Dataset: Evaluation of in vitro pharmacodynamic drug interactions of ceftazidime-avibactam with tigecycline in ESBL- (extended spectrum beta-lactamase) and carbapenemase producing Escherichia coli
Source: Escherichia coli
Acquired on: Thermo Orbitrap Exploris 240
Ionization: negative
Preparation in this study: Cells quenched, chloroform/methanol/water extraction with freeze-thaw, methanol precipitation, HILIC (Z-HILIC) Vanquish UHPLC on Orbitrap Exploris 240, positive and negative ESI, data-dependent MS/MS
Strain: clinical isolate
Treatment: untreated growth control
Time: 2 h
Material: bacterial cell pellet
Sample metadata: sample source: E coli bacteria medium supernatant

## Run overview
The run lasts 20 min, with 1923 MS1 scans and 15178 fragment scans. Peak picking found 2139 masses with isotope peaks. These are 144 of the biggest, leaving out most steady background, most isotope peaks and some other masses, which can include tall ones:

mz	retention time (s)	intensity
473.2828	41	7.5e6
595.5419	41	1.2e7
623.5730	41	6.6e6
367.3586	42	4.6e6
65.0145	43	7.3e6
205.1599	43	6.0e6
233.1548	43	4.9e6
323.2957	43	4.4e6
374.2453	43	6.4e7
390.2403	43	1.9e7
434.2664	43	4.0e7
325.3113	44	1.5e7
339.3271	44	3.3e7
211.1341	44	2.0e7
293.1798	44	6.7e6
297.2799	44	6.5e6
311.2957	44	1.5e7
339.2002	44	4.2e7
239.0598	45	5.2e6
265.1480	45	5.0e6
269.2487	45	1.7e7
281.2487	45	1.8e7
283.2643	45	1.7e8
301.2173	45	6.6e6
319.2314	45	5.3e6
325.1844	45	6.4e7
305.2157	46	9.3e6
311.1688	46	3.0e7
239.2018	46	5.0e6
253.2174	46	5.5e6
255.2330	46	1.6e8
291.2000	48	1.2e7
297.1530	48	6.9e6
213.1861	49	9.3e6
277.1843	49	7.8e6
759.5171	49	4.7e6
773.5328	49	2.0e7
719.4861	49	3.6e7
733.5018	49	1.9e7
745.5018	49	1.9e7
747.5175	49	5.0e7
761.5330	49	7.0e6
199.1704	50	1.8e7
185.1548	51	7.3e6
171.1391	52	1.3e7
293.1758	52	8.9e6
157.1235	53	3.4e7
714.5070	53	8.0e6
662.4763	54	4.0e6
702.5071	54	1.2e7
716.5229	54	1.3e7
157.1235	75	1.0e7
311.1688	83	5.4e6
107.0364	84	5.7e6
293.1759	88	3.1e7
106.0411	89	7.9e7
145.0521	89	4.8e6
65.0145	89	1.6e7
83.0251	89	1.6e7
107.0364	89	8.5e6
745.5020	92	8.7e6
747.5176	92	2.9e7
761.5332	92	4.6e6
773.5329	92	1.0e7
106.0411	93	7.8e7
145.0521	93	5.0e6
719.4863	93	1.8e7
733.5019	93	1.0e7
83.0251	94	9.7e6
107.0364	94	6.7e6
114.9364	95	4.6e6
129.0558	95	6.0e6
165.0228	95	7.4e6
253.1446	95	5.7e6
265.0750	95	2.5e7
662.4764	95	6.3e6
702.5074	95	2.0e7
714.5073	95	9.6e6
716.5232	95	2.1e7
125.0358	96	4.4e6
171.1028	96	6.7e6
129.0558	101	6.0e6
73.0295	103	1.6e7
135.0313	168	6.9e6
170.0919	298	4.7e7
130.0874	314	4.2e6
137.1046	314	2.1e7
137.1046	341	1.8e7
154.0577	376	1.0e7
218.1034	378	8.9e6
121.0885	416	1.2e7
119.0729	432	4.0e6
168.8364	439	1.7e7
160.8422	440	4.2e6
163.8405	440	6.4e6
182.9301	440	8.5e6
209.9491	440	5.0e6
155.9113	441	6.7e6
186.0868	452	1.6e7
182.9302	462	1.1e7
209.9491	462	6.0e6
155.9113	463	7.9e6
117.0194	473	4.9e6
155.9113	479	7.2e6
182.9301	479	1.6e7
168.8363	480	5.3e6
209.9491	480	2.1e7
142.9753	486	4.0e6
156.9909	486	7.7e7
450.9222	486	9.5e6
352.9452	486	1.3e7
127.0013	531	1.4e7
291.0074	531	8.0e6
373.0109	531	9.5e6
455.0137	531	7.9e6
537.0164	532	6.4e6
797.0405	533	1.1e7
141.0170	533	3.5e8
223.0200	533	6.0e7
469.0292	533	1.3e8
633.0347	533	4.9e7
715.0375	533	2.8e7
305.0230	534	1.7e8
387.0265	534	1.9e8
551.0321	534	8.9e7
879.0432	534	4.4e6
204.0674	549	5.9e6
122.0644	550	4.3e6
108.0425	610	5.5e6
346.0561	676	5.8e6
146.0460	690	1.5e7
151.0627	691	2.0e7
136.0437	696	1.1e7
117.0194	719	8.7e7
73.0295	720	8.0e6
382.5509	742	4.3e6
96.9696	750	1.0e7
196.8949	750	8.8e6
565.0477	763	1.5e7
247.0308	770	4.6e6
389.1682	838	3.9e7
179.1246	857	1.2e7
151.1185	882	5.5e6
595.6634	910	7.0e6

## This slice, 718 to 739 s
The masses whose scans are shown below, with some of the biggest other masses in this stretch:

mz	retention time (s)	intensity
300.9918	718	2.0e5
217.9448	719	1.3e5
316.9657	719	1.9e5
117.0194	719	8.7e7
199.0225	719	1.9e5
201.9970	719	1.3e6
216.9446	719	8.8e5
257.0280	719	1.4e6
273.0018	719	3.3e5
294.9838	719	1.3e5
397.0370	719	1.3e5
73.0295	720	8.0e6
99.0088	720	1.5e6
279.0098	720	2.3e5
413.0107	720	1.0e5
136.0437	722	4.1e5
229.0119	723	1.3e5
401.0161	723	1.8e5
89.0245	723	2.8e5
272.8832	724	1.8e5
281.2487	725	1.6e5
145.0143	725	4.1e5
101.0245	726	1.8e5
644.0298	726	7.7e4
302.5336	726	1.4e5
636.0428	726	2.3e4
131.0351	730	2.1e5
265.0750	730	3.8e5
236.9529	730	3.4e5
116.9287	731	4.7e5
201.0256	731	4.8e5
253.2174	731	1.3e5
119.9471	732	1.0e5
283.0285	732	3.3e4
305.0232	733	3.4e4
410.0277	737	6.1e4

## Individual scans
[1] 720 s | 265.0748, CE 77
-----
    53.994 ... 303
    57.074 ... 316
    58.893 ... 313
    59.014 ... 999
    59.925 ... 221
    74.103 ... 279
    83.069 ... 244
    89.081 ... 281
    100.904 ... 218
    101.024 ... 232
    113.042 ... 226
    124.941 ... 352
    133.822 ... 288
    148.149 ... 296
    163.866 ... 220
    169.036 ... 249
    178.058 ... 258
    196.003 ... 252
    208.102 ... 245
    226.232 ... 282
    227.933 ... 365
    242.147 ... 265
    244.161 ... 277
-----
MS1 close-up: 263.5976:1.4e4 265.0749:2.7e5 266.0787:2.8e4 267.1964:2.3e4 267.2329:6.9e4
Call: Best ion formula, uncertain: C10H17O6S-. A better scan would help confirm this. Some main peaks are unassigned, so the spectrum may be mixed.

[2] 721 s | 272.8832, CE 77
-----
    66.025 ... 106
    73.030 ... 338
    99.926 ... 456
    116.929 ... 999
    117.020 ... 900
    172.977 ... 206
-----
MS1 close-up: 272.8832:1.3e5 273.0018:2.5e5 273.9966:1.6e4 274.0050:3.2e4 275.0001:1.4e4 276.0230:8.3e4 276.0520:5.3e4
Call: Reads as inorganic or metal-containing ion. The spectrum may be mixed.

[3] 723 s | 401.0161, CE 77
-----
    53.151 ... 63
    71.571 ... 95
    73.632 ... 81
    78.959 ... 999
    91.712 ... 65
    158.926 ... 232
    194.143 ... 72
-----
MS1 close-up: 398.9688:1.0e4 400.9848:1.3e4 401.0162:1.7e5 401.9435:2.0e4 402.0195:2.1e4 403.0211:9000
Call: [M-H]- of C10H16N2O11P2; probably TDP, Cc1cn(C2CC(O)C(COP(=O)(O)OP(=O)(O)O)O2)c(=O)[nH]c1=O or a near isomer.
Peaks:
  78.959: O3P-
Candidates for C10H16N2O11P2 [M-H]-, with the chance of each:
  TDP, Cc1cn(C2CC(O)C(COP(=O)(O)OP(=O)(O)O)O2)c(=O)[nH]c1=O: 0.48
  Thymidine-3',5'-diphosphate, Cc1cn(C2CC(OP(=O)(O)O)C(COP(=O)(O)O)O2)c(=O)[nH]c1=O: 0.21
  Cc1cn(C2CC(OP(=O)(O)OP(=O)(O)O)C(CO)O2)c(=O)[nH]c1=O: 0.07
  other: 0.24

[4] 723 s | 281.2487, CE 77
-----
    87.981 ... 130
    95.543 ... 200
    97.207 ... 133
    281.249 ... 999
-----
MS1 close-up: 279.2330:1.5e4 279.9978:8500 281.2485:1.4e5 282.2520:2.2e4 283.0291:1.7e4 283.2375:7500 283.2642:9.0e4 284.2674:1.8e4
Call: The ion is C18H33O2-. A better scan would help confirm this.

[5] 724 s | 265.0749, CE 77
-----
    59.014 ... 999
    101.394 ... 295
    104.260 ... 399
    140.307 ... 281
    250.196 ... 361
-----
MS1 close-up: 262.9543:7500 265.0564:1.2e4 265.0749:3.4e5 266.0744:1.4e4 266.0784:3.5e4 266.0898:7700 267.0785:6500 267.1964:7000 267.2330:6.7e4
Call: Best ion formula, uncertain: C10H17O6S-. A better scan would help confirm this. Some main peaks are unassigned, so the spectrum may be mixed.

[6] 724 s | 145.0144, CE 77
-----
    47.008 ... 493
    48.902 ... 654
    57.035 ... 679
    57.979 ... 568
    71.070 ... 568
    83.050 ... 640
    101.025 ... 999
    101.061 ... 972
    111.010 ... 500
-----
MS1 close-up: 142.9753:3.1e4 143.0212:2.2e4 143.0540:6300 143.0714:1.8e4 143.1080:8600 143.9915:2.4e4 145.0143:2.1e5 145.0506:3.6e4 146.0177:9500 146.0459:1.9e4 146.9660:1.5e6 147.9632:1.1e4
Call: The ion is C5H5O5-. A better scan would help confirm this. Some main peaks are unassigned, so the spectrum may be mixed.

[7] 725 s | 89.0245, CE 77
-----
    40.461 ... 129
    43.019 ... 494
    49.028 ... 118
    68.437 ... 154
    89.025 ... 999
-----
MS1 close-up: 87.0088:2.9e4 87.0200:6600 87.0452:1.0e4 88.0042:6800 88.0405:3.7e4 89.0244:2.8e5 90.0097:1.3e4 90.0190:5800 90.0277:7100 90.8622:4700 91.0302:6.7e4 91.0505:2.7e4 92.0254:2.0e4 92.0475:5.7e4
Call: The ion is C3H5O3-. A better scan would help confirm this.
Peaks:
  89.025: C3H5O3- precursor
  43.019: C2H3O- (CH2O2 lost)

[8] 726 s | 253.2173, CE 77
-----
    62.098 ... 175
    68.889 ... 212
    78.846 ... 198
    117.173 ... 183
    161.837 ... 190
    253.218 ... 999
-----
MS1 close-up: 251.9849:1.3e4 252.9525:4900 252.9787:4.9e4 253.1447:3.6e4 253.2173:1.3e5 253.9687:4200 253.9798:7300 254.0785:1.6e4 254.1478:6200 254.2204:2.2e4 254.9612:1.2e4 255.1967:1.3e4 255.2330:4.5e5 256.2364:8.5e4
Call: The ion is C16H29O2-. A better scan would help confirm this.

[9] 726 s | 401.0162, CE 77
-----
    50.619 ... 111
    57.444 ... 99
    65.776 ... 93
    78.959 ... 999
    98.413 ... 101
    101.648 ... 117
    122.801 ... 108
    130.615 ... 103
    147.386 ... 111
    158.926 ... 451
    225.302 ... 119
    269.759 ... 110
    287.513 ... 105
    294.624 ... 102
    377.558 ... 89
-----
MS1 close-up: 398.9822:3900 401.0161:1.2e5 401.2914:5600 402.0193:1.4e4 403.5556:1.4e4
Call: [M-H]- of C10H16N2O11P2; probably TDP, Cc1cn(C2CC(O)C(COP(=O)(O)OP(=O)(O)O)O2)c(=O)[nH]c1=O or a near isomer. Some main peaks are unassigned, so the spectrum may be mixed.

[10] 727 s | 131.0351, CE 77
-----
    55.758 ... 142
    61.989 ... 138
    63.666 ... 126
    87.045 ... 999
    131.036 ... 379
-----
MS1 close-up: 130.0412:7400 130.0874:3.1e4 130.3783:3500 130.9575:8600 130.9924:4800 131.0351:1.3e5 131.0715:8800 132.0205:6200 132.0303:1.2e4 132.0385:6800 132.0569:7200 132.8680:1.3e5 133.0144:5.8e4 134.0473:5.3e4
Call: The ion is C5H7O4-.
Peaks:
  131.036: C5H7O4- precursor
  87.045: C4H7O2- (CO2 lost)

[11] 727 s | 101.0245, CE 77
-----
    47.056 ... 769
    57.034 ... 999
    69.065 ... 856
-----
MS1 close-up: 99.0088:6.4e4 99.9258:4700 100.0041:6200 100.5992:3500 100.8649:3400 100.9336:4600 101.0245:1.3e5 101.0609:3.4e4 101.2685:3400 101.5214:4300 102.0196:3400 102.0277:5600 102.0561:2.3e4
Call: C4H5O3-; most likely C4H6O3 as [M-H]-. No structure assigned.

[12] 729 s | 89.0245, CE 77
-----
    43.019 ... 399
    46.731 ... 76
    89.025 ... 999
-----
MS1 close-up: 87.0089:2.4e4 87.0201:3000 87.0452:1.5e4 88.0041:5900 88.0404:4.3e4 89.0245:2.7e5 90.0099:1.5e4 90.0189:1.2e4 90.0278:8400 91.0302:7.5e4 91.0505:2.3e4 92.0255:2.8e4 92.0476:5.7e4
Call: The ion is C3H5O3-. A better scan would help confirm this.
Peaks:
  89.025: C3H5O3- precursor
  43.019: C2H3O- (CH2O2 lost)

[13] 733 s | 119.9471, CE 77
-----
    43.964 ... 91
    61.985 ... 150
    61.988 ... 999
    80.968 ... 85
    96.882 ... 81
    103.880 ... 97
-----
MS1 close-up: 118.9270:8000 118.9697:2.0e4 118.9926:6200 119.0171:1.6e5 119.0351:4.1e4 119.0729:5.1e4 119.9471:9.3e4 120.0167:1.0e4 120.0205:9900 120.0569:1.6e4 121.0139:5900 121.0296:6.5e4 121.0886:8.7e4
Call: Reads as inorganic or metal-containing ion.

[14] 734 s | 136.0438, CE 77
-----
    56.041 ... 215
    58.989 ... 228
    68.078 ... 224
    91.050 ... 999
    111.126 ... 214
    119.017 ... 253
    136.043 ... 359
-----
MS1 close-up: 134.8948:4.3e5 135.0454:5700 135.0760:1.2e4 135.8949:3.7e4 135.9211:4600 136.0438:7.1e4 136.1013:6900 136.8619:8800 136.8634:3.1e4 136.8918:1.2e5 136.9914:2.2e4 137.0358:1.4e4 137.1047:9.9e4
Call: Best ion formula, uncertain: C4H10NO2S-. A better scan would help confirm this.

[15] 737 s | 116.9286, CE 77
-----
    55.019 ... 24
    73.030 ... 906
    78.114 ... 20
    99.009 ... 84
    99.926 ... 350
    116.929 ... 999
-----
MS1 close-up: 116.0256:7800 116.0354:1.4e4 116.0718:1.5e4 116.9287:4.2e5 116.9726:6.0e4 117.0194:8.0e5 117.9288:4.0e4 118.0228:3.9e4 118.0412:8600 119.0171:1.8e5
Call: No annotation. The spectrum may be mixed.

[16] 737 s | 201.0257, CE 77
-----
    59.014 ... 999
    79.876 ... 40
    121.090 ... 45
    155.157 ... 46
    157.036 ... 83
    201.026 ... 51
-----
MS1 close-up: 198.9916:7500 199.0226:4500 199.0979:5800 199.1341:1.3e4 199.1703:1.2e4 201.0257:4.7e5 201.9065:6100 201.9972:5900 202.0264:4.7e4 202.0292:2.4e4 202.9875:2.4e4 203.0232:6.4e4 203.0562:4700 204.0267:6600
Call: Candidate ion formulas, none certain: C5H13O4S2-, score 0.12.

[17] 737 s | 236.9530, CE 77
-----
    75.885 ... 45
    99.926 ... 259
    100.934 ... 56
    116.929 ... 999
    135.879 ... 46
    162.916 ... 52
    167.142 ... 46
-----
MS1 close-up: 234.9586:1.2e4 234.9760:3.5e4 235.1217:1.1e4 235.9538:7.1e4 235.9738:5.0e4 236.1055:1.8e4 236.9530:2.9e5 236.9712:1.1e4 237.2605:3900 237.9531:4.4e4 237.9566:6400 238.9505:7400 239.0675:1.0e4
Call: Reads as inorganic or metal-containing ion. A better scan would help confirm this.

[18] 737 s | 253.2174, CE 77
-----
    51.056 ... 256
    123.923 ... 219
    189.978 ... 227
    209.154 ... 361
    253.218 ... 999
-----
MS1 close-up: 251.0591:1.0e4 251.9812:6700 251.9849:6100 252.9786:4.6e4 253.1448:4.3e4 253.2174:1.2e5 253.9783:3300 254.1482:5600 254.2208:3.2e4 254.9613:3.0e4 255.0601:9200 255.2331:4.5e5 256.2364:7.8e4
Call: C16H29O2-; most likely C16H30O2 as [M-H]-. No structure assigned.

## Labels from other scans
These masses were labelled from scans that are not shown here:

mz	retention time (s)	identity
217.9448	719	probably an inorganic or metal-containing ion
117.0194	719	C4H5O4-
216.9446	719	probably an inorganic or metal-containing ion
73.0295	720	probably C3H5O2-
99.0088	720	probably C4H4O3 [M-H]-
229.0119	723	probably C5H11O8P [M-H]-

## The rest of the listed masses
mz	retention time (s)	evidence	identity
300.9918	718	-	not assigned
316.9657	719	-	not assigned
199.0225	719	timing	probably [M-H+CH3COONa]- of the molecule that gives 117.0194 (C4H6O4)
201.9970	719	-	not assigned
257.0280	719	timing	probably [2M+Na-2H]- of the molecule that gives 117.0194 (C4H6O4)
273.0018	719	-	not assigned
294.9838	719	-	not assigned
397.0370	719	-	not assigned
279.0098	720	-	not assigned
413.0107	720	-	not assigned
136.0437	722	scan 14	tentatively C4H10NO2S-
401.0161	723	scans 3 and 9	likely TDP or an isomer, C10H16N2O11P2 [M-H]-
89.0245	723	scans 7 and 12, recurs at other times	probably C3H5O3- (perhaps background, or a peak's tail)
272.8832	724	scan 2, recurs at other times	probably an inorganic or metal-containing ion (perhaps background, or a peak's tail)
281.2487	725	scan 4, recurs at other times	probably C18H33O2- (perhaps background, or a peak's tail)
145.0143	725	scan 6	probably C5H5O5- (the spectrum may be mixed)
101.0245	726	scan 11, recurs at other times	probably C4H6O3 [M-H]- (perhaps background, or a peak's tail)
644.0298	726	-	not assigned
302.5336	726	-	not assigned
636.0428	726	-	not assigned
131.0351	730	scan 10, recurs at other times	C5H7O4- (perhaps background, or a peak's tail)
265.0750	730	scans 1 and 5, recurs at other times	tentatively C10H17O6S- (the spectrum may be mixed) (perhaps background, or a peak's tail)
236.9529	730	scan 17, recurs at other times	probably an inorganic or metal-containing ion (perhaps background, or a peak's tail)
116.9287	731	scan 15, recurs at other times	not assigned (perhaps background, or a peak's tail)
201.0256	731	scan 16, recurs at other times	not assigned (perhaps background, or a peak's tail)
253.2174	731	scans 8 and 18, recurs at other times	probably C16H30O2 [M-H]- (perhaps background, or a peak's tail)
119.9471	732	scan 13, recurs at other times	probably an inorganic or metal-containing ion (perhaps background, or a peak's tail)
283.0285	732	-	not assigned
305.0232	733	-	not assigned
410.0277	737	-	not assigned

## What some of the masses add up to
- At 719 s, 3 masses probably come from one molecule, C4H6O4: 117.0194 [M-H]-, 199.0225 [M-H+CH3COONa]- and 257.0280 [2M+Na-2H]-.